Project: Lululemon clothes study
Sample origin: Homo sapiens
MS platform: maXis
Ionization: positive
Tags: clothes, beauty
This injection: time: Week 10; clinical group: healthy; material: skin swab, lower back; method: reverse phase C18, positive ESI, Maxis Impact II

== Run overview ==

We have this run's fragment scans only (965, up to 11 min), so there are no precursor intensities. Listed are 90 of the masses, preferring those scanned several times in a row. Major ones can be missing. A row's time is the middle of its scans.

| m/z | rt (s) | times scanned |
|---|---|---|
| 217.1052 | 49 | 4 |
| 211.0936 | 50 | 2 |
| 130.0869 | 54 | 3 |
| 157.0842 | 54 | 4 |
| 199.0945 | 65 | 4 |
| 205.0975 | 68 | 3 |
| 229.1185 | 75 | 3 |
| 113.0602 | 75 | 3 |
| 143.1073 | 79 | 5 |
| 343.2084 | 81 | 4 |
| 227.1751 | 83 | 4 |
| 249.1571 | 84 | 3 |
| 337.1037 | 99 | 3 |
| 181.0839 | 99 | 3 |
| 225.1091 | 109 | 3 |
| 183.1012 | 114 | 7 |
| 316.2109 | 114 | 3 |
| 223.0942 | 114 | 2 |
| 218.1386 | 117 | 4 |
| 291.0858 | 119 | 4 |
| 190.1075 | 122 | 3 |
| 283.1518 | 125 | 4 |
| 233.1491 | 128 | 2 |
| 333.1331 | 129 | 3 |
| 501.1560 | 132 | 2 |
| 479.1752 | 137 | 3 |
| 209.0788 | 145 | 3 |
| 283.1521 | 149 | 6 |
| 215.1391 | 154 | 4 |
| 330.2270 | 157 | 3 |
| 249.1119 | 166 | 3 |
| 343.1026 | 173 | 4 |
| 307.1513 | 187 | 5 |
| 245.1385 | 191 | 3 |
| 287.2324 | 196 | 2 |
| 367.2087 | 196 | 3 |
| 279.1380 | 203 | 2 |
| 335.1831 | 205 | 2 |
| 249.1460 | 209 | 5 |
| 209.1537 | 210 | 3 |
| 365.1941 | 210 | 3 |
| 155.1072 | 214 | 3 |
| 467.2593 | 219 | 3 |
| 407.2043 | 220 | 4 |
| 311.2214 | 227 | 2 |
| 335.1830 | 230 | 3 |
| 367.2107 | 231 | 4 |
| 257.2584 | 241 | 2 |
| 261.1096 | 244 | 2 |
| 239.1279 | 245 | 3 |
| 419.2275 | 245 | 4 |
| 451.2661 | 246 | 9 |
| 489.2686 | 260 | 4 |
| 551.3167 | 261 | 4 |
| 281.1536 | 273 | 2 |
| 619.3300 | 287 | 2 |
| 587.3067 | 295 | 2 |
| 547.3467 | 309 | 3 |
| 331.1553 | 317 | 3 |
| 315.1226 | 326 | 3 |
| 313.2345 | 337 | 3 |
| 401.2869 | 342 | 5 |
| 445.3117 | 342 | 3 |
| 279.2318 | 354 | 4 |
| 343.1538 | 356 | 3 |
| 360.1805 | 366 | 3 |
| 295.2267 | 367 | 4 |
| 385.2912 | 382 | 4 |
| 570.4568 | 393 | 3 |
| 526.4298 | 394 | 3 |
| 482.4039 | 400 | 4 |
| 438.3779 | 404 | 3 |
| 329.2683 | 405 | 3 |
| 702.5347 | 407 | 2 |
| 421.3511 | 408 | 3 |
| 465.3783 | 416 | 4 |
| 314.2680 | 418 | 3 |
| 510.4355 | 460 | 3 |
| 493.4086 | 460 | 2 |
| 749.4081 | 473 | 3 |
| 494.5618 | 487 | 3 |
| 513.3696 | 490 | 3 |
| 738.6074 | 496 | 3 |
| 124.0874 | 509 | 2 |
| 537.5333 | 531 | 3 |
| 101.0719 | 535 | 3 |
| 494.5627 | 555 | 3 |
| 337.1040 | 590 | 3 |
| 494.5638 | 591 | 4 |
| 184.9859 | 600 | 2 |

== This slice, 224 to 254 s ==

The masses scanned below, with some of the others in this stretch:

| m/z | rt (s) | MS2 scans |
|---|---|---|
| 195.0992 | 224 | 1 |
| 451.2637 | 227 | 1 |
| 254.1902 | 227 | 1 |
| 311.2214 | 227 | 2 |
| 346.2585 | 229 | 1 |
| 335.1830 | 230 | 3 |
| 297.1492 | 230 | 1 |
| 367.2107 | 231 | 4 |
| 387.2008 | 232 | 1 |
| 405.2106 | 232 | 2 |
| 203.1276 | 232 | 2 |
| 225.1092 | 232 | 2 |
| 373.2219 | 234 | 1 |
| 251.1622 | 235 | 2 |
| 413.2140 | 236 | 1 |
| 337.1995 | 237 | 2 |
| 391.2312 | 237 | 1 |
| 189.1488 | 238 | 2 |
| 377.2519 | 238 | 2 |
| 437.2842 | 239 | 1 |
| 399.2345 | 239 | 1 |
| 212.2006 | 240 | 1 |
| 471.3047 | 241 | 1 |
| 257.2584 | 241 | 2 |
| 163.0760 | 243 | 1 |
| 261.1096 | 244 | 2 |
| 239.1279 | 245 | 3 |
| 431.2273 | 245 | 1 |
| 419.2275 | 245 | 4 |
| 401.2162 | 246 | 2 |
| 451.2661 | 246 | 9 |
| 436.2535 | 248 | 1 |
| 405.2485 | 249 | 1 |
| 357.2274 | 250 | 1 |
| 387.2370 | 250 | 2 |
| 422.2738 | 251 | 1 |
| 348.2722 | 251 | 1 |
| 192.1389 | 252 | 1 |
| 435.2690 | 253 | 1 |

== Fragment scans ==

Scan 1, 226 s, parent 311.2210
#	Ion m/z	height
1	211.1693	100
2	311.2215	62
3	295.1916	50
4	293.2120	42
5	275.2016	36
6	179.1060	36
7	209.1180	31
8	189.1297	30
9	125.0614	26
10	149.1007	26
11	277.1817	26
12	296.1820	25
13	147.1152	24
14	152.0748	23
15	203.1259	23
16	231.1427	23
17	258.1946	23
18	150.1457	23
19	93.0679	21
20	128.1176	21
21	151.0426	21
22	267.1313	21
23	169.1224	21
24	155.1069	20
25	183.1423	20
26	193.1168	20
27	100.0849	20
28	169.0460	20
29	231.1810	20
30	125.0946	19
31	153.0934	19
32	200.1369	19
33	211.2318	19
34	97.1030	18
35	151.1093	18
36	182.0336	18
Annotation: Tentative composition C18H31O4+.

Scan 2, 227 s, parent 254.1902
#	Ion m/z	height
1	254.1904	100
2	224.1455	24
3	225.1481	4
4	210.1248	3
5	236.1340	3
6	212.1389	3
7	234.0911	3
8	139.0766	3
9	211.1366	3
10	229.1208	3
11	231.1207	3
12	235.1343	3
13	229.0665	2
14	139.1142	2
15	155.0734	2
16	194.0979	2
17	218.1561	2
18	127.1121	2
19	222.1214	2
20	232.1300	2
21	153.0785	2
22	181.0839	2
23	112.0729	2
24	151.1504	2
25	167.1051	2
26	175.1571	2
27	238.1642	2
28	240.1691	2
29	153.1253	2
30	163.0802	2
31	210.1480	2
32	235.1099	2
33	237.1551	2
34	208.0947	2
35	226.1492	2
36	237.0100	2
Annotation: Tentative composition C18H24N+.

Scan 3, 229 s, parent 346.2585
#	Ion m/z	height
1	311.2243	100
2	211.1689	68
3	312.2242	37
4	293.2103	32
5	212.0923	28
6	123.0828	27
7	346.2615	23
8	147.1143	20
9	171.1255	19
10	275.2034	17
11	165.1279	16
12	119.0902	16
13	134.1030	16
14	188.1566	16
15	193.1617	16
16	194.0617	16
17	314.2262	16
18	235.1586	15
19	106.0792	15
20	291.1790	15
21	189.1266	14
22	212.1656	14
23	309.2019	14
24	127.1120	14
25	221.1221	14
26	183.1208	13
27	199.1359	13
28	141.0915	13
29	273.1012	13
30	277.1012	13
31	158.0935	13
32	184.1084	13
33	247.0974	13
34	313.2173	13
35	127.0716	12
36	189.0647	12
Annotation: Tentative composition C18H36NO5+. This scan alone may not settle the call.

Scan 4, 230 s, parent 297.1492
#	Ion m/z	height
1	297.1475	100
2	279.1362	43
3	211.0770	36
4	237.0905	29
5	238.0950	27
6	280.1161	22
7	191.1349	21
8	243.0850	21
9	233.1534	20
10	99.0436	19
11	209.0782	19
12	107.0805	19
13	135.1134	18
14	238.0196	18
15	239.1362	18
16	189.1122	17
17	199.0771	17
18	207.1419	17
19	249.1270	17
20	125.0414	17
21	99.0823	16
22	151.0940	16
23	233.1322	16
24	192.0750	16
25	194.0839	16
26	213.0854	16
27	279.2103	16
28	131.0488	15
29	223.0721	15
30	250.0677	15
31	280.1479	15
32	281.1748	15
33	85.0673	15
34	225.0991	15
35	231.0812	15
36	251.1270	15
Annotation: Tentative composition C19H21O3+. This scan alone may not settle the call. Some main peaks are unassigned, so the spectrum may be mixed.

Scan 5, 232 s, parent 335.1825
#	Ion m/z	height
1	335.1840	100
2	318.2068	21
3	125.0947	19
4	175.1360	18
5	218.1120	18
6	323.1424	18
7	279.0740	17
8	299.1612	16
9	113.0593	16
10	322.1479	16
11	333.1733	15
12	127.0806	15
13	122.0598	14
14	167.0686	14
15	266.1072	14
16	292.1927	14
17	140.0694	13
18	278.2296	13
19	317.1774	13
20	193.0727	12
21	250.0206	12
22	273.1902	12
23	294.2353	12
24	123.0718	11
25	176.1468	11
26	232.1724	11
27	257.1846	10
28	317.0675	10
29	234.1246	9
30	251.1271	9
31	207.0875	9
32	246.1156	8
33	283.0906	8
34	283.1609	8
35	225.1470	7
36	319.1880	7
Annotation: Tentative composition C17H28NaO5+. Another ion of the same compound would help confirm this. Some main peaks are unassigned, so the spectrum may be mixed.

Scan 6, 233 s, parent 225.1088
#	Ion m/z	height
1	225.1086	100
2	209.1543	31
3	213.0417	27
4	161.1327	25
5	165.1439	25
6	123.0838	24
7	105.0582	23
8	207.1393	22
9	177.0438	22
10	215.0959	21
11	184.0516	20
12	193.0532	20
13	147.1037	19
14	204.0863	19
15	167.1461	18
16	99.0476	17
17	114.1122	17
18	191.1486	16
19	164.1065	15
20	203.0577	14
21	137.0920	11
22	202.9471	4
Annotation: Tentative composition C10H18NaO4+. Another ion of the same compound would help confirm this. Some main peaks are unassigned, so the spectrum may be mixed.

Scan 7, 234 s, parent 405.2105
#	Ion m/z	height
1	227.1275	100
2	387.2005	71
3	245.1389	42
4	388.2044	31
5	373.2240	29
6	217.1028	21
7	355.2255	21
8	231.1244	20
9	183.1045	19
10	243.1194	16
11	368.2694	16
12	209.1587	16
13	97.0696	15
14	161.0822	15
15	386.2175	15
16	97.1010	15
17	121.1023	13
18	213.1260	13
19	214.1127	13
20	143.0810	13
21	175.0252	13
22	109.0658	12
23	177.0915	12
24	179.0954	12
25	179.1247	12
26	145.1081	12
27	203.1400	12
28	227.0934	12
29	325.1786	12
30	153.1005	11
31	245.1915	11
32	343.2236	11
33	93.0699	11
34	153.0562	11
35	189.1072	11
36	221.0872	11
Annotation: Neutral losses: H2O to 387.2005. Small ions: 121.1023 C9H13+, 97.1010 C7H13+. No formula scored well. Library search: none.

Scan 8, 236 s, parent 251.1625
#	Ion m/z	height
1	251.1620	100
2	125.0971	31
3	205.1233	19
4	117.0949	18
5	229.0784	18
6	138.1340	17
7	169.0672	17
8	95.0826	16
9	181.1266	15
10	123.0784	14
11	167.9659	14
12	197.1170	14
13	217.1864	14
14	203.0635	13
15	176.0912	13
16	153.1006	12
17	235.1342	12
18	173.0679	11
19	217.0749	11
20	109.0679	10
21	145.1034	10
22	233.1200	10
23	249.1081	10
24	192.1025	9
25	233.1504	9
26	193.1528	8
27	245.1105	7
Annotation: Composition C15H23O3+; not identified further. This scan alone may not settle the call. Some main peaks are unassigned, so the spectrum may be mixed.

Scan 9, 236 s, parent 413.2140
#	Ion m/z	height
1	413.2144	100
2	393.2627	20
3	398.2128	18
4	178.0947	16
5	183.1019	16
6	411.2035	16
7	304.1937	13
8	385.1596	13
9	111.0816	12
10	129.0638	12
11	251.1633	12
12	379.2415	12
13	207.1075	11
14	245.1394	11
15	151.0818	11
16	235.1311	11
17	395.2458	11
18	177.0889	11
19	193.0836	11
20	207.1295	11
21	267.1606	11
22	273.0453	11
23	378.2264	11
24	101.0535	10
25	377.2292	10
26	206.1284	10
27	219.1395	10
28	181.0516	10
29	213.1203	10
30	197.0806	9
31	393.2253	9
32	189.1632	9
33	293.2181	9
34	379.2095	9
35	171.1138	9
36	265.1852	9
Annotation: Composition C19H34NaO8+; not identified further. Another ion of the same compound would help confirm this.

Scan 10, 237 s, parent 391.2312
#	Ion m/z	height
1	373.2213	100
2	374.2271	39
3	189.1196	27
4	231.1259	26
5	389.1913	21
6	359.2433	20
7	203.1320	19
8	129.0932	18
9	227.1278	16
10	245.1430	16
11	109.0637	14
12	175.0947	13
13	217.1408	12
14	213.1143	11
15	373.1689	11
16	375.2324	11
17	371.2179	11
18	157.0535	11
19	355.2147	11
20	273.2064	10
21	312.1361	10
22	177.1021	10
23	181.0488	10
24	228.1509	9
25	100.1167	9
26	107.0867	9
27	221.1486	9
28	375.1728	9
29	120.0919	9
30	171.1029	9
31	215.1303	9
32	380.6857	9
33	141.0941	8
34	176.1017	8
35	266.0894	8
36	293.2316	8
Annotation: Composition C19H35O8+; not identified further. This scan alone may not settle the call.

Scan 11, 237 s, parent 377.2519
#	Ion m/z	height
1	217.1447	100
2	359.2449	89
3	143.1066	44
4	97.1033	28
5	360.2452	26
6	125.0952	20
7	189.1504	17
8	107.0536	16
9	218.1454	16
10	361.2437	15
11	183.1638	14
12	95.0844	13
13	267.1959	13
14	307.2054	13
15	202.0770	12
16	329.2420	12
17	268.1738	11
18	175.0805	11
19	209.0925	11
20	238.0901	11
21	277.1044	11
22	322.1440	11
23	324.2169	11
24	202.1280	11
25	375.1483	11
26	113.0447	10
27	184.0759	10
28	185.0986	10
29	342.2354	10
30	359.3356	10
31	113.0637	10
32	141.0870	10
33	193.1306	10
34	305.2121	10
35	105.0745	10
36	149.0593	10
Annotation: Tentative composition C19H37O7+.
Peak formulas, by exact mass: 95.0844: C7H11+ | 125.0952: C8H13O+ | 143.1066: C8H15O2+ | 149.0593: C9H9O2+ | 189.1504: C10H21O3+ (loss of C9H16O4) | 217.1447: C11H21O4+ (loss of C8H16O3) | 267.1959: C16H27O3+ | 305.2121: C19H29O3+ | 359.2449: C19H35O6+ (loss of H2O)

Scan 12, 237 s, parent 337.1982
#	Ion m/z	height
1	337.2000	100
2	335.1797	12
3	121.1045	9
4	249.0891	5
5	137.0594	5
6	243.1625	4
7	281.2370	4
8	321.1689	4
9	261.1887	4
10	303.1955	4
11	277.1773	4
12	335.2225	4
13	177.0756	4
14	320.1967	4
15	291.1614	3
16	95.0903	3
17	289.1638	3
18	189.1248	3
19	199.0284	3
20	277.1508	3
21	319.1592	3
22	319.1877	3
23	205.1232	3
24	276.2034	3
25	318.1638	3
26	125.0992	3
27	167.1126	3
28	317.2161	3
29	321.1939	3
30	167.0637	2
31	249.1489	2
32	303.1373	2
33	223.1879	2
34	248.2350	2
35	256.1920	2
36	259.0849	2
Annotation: Tentative composition C15H25N6O3+. This scan alone may not settle the call.

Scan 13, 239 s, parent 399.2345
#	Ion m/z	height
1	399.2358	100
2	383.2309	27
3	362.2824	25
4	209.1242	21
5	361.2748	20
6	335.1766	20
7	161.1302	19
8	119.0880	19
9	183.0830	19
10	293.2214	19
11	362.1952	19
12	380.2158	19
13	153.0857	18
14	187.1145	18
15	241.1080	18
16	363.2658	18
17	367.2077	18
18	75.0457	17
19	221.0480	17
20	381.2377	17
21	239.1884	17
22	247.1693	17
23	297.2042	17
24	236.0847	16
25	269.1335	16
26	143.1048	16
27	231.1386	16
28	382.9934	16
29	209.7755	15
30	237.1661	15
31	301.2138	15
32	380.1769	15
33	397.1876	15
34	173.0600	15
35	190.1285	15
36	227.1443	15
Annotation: Composition C19H36NaO7+; not identified further. Another ion of the same compound would help confirm this. Some main peaks are unassigned, so the spectrum may be mixed.

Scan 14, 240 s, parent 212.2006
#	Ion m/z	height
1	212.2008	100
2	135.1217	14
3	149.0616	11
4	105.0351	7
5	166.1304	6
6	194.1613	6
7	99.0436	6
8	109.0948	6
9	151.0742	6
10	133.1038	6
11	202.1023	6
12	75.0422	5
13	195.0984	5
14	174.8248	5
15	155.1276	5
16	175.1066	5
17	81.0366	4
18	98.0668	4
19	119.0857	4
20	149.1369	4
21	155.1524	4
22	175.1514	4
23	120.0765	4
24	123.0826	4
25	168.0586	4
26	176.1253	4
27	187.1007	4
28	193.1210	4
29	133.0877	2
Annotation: Tentative composition C13H26NO+. This scan alone may not settle the call.

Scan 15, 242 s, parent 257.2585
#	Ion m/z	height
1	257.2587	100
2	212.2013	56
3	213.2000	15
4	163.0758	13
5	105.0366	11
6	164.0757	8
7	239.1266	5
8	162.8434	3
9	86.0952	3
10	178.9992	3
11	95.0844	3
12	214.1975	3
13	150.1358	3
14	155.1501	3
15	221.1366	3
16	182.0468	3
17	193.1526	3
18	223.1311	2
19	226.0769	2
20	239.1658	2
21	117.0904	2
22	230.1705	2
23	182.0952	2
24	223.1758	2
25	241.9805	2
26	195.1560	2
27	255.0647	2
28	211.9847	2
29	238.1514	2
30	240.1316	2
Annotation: Tentative composition C15H33N2O+. This scan alone may not settle the call. (p = 0.82).
Peak formulas, by exact mass: 86.0952: C5H12N+ (loss of C10H21NO) | 95.0844: C7H11+ | 212.2013: C13H26NO+ (loss of C2H7N) | 257.2587: C15H33N2O+ precursor

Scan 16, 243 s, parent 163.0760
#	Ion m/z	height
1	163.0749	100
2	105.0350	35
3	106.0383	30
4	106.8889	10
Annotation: Composition C10H11O2+; not identified further. This scan alone may not settle the call.

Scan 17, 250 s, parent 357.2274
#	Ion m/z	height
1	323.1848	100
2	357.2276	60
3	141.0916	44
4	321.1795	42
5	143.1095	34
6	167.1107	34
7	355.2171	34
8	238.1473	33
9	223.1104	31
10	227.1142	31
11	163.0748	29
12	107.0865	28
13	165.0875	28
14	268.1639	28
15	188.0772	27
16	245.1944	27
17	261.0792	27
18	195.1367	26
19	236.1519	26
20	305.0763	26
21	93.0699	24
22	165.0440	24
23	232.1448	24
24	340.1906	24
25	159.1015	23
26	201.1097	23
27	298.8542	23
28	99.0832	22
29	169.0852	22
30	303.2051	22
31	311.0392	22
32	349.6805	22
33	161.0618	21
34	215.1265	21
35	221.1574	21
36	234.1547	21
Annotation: Small ions: 107.0865 C8H11+. No formula scored well. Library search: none.

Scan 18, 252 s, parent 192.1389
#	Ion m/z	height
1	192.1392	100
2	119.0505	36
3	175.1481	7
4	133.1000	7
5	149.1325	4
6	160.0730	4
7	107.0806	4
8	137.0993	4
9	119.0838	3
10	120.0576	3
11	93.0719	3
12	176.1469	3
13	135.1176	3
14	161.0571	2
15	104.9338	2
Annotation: Composition C12H18NO+; not identified further. (p = 1.00). Likely class: Benzene and substituted derivatives.
Peak formulas, by exact mass: 119.0505: C8H7O+ (loss of C4H11N) | 119.0838: C9H11+ (loss of C3H7NO) | 133.1000: C10H13+ (loss of C2H5NO) | 135.1176: C10H15+ (loss of C2H3NO) | 149.1325: C11H17+ (loss of HNCO) | 192.1392: C12H18NO+ precursor

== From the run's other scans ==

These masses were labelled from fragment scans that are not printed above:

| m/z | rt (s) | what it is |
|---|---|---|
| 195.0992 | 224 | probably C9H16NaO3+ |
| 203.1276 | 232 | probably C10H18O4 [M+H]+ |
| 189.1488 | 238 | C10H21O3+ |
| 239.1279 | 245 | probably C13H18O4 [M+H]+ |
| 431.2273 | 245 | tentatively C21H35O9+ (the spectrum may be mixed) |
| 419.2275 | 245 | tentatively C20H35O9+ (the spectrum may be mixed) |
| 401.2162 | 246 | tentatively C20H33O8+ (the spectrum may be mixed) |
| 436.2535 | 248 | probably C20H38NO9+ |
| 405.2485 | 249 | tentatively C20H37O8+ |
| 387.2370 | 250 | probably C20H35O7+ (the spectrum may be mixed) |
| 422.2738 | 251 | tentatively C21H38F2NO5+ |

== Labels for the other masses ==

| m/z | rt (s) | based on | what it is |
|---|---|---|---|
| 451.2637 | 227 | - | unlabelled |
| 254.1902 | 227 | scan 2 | tentatively C18H24N+ |
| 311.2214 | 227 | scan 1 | tentatively C18H31O4+ |
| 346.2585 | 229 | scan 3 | tentatively C18H36NO5+ |
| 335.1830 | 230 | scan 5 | tentatively C17H28NaO5+ (the spectrum may be mixed) |
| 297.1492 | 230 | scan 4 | tentatively C19H21O3+ (the spectrum may be mixed) |
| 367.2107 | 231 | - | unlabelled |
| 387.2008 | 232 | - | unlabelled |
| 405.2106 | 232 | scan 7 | unlabelled |
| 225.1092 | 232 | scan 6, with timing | probably [M+Na]+ of the molecule that gives 203.1276 (C10H18O4) |
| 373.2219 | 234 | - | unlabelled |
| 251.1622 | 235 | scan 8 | probably C15H23O3+ (the spectrum may be mixed) |
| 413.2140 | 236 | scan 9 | probably C19H34NaO8+ |
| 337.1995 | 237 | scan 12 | tentatively C15H25N6O3+ |
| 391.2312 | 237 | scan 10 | probably C19H35O8+ |
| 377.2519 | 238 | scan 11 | tentatively C19H37O7+ |
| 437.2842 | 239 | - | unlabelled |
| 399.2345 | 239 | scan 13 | probably C19H36NaO7+ (the spectrum may be mixed) |
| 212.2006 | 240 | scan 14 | tentatively C13H26NO+ |
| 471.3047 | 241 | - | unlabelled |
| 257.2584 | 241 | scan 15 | tentatively C15H33N2O+ |
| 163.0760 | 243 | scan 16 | probably C10H11O2+ |
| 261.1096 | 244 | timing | probably [M+Na]+ of the molecule that gives 239.1279 (C13H18O4) |
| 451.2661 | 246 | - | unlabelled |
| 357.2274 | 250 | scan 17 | unlabelled |
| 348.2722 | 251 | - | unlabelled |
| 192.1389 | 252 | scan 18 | C12H18NO+ |
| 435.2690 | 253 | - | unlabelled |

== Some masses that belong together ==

- At 232 s, 2 masses probably come from one molecule, C10H18O4: 203.1276 [M+H]+ and 225.1092 [M+Na]+.
- At 245 s, 2 masses probably come from one molecule, C13H18O4: 239.1279 [M+H]+ and 261.1096 [M+Na]+.